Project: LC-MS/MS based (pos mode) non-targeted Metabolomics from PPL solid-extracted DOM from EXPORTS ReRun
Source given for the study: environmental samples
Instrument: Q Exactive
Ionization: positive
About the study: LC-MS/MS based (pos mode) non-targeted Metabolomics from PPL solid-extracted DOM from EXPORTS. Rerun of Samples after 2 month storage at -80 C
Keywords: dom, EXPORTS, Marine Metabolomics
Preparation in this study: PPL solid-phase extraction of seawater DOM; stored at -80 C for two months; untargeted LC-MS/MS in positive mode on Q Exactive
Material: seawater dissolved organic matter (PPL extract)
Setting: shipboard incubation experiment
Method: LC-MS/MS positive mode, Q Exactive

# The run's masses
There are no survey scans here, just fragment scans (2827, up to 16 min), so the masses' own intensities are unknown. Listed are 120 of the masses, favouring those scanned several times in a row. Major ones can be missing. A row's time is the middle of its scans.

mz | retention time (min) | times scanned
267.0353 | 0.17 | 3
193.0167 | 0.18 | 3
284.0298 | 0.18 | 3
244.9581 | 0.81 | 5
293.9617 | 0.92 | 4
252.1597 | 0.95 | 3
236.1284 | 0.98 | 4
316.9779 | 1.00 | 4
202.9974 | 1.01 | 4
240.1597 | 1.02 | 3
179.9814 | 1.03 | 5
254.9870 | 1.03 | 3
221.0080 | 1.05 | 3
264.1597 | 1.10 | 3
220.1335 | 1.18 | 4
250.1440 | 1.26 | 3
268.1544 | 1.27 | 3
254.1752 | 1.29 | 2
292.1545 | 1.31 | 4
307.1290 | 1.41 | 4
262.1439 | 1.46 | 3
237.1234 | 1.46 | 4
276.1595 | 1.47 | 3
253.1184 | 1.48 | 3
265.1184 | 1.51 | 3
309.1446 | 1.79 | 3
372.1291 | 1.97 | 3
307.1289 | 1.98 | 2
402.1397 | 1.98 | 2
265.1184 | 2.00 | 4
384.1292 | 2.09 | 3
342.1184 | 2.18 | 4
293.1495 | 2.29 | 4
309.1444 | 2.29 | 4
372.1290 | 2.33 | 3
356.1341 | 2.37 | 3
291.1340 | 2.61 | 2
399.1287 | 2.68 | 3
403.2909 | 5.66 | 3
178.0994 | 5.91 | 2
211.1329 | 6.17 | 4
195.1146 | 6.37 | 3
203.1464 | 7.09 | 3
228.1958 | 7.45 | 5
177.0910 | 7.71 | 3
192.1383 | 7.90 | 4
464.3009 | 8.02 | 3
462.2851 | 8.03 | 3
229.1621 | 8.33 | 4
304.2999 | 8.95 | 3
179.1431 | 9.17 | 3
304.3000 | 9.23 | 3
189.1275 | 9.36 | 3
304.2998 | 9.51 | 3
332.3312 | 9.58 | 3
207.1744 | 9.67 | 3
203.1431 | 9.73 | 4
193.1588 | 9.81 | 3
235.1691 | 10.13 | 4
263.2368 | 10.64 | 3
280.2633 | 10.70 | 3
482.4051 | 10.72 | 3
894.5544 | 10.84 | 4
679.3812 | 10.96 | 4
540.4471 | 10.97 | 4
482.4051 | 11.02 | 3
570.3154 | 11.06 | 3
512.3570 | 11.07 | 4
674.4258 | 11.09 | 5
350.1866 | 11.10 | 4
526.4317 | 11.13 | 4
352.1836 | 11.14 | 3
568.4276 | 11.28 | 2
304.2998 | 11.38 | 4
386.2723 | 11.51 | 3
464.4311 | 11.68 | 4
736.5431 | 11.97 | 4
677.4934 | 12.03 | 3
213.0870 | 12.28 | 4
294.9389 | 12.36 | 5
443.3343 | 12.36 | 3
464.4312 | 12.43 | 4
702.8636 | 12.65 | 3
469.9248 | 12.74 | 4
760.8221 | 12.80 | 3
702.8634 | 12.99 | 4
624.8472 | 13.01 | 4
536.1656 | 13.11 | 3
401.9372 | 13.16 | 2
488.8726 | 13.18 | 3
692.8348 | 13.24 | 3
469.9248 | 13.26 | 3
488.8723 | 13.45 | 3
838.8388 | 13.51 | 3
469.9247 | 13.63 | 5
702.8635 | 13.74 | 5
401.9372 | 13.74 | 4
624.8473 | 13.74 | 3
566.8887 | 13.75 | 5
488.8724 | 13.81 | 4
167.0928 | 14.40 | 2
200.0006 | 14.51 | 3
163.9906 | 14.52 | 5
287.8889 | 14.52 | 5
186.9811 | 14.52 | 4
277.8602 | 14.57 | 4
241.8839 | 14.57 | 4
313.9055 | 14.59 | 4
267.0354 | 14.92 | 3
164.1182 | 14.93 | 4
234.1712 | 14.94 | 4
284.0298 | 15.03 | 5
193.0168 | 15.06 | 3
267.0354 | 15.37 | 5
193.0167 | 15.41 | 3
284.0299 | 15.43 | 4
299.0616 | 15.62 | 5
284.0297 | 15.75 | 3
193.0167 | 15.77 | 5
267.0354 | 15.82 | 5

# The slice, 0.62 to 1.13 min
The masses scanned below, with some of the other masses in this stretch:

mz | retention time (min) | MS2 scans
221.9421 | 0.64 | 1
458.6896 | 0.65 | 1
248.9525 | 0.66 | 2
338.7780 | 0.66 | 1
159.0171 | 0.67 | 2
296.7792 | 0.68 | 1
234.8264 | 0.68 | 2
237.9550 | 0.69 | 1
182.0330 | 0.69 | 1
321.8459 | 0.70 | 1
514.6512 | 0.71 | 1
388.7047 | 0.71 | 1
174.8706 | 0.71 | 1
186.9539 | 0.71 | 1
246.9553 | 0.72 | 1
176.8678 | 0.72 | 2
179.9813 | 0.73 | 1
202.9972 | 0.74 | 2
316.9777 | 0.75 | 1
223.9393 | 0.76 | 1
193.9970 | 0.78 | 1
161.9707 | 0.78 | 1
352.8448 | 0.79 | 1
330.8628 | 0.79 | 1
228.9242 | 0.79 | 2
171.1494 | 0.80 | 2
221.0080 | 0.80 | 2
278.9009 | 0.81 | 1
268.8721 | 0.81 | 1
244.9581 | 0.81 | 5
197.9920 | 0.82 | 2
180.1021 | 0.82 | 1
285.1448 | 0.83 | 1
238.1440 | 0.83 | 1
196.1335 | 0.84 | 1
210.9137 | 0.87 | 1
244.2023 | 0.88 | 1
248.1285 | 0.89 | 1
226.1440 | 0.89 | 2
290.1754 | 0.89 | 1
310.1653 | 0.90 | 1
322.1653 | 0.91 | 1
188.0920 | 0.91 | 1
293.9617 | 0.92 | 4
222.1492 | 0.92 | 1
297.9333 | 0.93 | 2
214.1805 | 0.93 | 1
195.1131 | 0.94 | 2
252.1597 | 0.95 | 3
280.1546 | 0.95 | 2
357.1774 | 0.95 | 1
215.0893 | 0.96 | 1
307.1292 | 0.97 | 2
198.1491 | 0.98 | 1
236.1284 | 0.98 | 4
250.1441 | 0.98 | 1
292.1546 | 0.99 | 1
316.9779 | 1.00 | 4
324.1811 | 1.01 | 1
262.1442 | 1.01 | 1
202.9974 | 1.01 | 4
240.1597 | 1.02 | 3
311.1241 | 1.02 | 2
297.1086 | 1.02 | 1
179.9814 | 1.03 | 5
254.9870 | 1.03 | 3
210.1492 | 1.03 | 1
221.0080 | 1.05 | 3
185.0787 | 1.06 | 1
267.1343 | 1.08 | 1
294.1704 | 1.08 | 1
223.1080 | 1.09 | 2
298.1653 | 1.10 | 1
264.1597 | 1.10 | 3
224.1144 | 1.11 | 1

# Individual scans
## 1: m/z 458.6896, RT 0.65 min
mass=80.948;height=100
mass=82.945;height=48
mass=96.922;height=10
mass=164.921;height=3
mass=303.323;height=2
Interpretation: Likely inorganic or metal-containing ion.

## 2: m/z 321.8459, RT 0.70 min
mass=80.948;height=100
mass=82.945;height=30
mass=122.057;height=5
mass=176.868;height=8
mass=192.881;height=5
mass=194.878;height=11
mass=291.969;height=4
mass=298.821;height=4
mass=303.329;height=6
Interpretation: Likely inorganic or metal-containing ion.

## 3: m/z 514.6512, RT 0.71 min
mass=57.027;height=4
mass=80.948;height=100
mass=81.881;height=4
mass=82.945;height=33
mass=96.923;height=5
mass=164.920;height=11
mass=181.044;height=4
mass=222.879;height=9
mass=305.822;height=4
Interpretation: Likely inorganic or metal-containing ion.

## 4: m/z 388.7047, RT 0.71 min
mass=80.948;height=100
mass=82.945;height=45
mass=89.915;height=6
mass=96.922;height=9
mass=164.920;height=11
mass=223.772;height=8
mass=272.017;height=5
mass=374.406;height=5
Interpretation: Likely inorganic or metal-containing ion.

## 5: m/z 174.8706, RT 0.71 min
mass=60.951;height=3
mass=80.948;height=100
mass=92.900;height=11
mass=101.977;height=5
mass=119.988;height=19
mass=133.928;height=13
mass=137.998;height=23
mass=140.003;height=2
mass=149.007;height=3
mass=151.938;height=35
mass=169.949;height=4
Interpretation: Likely inorganic or metal-containing ion.

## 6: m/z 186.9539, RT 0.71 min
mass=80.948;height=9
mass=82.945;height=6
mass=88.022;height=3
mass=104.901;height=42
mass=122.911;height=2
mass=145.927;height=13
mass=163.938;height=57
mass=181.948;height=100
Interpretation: Likely inorganic or metal-containing ion.

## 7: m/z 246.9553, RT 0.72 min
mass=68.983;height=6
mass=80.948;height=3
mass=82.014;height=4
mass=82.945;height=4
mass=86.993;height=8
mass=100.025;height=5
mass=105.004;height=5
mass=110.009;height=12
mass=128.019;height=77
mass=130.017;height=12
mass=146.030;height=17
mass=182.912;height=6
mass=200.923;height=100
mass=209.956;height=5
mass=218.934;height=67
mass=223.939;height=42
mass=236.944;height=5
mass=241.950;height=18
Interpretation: Likely inorganic or metal-containing ion.

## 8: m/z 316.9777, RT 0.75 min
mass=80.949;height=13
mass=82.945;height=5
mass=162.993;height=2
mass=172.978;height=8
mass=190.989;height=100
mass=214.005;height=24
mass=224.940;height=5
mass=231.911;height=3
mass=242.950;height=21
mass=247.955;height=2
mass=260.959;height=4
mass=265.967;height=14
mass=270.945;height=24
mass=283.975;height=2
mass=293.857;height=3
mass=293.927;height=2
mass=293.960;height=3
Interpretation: Likely inorganic or metal-containing ion.

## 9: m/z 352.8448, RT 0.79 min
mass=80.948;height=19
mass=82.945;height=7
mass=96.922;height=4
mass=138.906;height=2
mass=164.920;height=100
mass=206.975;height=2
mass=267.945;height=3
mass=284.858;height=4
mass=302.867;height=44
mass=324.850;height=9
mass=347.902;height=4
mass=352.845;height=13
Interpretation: Likely inorganic or metal-containing ion.

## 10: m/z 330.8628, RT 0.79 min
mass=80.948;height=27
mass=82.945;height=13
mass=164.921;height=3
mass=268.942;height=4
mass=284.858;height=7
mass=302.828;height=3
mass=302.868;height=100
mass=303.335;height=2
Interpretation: Likely inorganic or metal-containing ion.

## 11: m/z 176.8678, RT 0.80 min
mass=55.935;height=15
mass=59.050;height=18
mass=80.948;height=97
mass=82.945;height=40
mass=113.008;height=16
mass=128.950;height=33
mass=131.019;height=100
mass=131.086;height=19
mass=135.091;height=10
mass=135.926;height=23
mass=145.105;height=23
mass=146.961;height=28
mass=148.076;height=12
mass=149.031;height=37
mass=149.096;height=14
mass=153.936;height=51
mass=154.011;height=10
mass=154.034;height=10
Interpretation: Likely inorganic or metal-containing ion. A better scan would help confirm this.

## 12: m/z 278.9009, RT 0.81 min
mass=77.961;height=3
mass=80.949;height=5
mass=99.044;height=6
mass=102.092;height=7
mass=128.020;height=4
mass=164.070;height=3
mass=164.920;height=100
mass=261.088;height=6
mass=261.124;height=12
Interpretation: Likely inorganic or metal-containing ion. A better scan would help confirm this.

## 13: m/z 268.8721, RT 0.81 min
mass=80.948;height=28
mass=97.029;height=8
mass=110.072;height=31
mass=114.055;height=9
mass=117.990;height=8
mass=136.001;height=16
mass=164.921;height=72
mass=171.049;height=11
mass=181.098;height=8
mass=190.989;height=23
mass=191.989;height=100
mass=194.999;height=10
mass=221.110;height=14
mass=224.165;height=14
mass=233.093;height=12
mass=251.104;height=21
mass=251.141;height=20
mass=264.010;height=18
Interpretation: Likely inorganic or metal-containing ion. A better scan would help confirm this.

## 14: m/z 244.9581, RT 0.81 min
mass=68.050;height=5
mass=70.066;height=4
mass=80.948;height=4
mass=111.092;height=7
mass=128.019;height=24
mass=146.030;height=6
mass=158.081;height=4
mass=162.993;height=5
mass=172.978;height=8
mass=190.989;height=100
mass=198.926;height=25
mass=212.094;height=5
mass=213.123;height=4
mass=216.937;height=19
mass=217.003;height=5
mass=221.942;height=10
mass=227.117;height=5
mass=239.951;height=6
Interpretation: Likely inorganic or metal-containing ion. A better scan would help confirm this.

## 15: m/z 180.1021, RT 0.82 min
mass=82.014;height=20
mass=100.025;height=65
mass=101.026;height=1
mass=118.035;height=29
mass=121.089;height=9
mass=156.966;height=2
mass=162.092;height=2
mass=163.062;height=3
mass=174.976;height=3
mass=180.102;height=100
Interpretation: Tentative composition C10H14NO2+. Possibly formed in the source.

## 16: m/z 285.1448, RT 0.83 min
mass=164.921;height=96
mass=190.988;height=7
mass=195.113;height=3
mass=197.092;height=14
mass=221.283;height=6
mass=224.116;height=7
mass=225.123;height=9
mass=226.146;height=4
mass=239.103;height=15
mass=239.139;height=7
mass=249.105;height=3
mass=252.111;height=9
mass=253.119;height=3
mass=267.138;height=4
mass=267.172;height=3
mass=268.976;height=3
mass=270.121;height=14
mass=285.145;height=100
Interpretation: Tentative composition C13H21N2O5+.

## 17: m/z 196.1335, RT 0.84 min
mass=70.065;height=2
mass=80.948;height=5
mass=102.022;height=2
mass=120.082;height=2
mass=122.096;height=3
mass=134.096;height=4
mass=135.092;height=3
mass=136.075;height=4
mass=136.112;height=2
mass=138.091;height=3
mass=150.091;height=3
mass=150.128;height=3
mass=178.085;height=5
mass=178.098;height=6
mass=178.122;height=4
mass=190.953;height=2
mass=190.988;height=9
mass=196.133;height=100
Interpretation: Tentative composition C11H18NO2+.

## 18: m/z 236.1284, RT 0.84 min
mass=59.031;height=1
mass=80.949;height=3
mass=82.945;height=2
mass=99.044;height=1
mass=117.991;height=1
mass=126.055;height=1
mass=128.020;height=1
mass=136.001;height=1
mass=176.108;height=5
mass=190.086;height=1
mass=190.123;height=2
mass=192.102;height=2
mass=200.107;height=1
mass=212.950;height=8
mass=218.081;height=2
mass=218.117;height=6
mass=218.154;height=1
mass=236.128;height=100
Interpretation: The ion is C13H18NO3+. A better scan would help confirm this.

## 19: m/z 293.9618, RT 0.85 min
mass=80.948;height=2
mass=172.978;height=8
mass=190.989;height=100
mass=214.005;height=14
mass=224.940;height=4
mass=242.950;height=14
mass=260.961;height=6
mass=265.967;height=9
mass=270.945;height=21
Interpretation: Likely inorganic or metal-containing ion.

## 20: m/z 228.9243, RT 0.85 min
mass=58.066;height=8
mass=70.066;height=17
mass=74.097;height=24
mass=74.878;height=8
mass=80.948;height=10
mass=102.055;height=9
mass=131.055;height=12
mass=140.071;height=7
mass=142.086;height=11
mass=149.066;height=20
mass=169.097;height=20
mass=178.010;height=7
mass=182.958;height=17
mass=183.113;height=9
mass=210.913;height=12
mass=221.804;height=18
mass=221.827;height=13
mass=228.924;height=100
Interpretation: Likely inorganic or metal-containing ion. A better scan would help confirm this.

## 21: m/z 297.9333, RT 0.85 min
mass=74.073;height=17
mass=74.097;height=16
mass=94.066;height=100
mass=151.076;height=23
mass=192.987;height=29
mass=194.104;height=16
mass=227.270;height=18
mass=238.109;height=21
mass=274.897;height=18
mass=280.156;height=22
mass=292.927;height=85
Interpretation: Likely inorganic or metal-containing ion. A better scan would help confirm this.

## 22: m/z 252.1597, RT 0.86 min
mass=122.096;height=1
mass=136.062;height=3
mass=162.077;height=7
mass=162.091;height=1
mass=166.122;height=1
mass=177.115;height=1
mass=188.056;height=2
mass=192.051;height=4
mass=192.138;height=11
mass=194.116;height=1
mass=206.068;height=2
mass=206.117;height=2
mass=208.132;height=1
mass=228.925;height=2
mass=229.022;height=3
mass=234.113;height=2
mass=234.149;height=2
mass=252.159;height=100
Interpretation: The ion is C14H22NO3+. A better scan would help confirm this.

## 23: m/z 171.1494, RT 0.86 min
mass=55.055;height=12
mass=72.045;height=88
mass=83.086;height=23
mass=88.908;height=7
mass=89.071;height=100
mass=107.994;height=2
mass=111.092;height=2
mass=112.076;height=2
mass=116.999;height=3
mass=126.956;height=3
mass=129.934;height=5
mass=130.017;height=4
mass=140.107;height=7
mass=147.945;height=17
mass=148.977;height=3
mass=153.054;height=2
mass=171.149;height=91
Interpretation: Likely formula C9H18N2O ([M+H]+, ion C9H19N2O+).
Candidates for C9H18N2O [M+H]+, with the chance of each:
- 0.14 3-Cyclohexyl-1,1-dimethylurea, CN(C)C(=O)NC1CCCCC1
- 0.86 not listed
Peaks:
- 171.149 C9H19N2O+ precursor
- 140.107 C8H14NO+
- 89.071 C3H9N2O+
- 83.086 C6H11+
- 72.045 C3H6NO+
- 55.055 C4H7+

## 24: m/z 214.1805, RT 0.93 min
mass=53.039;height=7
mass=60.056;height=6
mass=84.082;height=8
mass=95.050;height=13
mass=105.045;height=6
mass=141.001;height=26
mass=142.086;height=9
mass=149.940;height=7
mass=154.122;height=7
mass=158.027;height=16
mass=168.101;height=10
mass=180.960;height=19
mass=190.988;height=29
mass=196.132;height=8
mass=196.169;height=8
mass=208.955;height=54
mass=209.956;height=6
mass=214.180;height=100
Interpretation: Tentative composition C12H24NO2+. Another ion of the same compound would help confirm this.

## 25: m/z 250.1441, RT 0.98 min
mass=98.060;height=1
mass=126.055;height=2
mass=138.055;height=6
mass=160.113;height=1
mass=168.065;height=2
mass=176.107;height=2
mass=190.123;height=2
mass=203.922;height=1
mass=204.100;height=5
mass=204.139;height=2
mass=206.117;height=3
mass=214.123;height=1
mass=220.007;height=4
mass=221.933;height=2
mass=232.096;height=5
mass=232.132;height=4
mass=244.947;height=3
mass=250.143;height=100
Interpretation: The ion is C14H20NO3+. A better scan would help confirm this.

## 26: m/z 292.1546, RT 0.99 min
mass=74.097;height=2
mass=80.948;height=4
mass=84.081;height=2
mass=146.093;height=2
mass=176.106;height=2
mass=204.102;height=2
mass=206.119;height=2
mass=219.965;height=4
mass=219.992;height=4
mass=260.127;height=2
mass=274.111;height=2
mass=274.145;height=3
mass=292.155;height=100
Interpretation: The ion is C16H22NO4+. A better scan would help confirm this.

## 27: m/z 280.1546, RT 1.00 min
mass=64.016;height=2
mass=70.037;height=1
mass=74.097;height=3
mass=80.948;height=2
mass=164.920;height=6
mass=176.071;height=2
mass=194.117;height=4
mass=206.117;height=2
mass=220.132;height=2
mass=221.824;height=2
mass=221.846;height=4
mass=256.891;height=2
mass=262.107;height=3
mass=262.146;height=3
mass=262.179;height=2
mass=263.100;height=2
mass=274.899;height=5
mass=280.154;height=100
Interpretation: The ion is C15H22NO4+. A better scan would help confirm this.

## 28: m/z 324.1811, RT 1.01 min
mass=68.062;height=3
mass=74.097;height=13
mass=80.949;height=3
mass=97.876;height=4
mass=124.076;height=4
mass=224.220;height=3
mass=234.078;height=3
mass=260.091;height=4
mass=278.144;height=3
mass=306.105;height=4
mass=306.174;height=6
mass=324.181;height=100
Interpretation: Tentative composition C17H26NO5+. Another ion of the same compound would help confirm this.

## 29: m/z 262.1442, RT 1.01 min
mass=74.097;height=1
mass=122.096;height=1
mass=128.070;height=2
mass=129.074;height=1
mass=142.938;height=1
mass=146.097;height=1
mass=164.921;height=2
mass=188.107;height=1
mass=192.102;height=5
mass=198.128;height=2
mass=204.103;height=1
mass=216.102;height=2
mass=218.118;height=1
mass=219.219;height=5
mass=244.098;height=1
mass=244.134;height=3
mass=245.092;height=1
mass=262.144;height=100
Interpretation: Tentative composition C15H20NO3+. A better scan would help confirm this.
Candidates for C15H19NO3 [M+H]+, with the chance of each:
- 0.10 CCN(CC)c1ccc2c(C)c(CO)c(=O)oc2c1
- 0.90 not listed
Peaks:
- 262.144 C15H20NO3+ precursor
- 244.134 C15H18NO2+
- 218.118 C13H16NO2+
- 216.102 C13H14NO2+
- 204.103 C12H14NO2+
- 198.128 C14H16N+
- 192.102 C11H14NO2+
- 188.107 C12H14NO+
- 146.097 C10H12N+
- 128.070 C6H10NO2+
- 122.096 C8H12N+
- 74.097 C4H12N+

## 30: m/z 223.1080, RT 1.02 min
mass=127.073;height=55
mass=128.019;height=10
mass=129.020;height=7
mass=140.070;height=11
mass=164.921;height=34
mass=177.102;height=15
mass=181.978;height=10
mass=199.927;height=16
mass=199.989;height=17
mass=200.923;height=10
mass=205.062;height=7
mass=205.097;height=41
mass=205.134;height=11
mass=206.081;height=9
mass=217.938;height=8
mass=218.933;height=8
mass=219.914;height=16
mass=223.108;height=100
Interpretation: The ion is C11H15N2O3+. A better scan would help confirm this.

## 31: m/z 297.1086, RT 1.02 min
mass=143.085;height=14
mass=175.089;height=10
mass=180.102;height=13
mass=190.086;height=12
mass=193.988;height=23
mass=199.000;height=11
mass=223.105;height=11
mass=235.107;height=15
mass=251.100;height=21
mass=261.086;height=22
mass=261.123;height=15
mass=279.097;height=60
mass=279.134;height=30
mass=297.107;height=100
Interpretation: The ion is C13H17N2O6+. A better scan would help confirm this.

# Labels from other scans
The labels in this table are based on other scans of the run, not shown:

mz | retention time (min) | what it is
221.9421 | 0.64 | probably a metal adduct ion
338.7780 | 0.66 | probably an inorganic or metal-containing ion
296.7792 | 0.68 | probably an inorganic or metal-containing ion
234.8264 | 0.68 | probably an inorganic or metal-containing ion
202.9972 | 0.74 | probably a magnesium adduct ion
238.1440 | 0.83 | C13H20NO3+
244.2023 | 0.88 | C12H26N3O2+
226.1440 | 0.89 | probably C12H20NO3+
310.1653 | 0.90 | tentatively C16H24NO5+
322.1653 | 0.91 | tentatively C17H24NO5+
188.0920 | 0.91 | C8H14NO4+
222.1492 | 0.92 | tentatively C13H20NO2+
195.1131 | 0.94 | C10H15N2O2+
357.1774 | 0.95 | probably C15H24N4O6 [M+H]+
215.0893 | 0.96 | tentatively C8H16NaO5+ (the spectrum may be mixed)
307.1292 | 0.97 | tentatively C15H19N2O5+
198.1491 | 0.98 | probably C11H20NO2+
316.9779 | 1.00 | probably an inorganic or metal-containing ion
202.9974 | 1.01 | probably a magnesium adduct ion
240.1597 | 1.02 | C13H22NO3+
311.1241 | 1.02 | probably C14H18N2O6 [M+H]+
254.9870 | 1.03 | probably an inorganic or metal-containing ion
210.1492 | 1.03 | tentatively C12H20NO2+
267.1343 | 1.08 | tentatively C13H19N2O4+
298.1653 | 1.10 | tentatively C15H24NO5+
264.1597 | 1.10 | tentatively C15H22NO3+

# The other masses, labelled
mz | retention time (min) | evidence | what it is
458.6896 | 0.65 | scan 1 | probably an inorganic or metal-containing ion
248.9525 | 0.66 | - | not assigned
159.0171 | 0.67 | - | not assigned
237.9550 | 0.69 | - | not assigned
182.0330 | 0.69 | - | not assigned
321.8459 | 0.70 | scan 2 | probably an inorganic or metal-containing ion
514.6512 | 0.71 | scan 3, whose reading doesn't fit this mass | not assigned
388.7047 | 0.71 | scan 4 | probably an inorganic or metal-containing ion
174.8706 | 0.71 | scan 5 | probably an inorganic or metal-containing ion
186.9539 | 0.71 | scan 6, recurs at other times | probably an inorganic or metal-containing ion (perhaps background, or a peak's tail)
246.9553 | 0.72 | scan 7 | probably an inorganic or metal-containing ion
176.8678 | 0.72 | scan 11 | probably an inorganic or metal-containing ion
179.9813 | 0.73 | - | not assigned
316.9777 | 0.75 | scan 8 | probably an inorganic or metal-containing ion
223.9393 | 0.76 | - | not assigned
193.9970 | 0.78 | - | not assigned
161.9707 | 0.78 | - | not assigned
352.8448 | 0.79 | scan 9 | probably an inorganic or metal-containing ion
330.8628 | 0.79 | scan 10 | probably an inorganic or metal-containing ion
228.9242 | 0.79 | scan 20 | probably an inorganic or metal-containing ion
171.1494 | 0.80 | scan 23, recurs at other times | probably C9H18N2O [M+H]+ (perhaps background, or a peak's tail)
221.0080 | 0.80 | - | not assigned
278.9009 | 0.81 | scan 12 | probably an inorganic or metal-containing ion
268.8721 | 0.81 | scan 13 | probably an inorganic or metal-containing ion
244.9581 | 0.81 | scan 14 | probably an inorganic or metal-containing ion
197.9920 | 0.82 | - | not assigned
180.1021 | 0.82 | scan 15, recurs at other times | tentatively C10H14NO2+ (perhaps background, or a peak's tail)
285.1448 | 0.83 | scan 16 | tentatively C13H21N2O5+
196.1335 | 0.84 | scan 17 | tentatively C11H18NO2+
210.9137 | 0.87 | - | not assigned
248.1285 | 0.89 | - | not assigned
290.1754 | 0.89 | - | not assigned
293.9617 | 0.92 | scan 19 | probably an inorganic or metal-containing ion
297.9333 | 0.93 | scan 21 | probably an inorganic or metal-containing ion
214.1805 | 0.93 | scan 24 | tentatively C12H24NO2+
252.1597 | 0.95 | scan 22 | probably C14H22NO3+
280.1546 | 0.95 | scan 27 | probably C15H22NO4+
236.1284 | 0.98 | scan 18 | probably C13H18NO3+
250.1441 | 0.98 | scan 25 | probably C14H20NO3+
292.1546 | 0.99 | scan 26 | probably C16H22NO4+
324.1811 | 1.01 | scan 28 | tentatively C17H26NO5+
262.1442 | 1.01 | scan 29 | tentatively C15H20NO3+
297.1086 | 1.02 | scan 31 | probably C13H17N2O6+
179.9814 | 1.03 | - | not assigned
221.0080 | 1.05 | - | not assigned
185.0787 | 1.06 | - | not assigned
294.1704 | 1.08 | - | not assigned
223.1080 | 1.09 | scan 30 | probably C11H15N2O3+
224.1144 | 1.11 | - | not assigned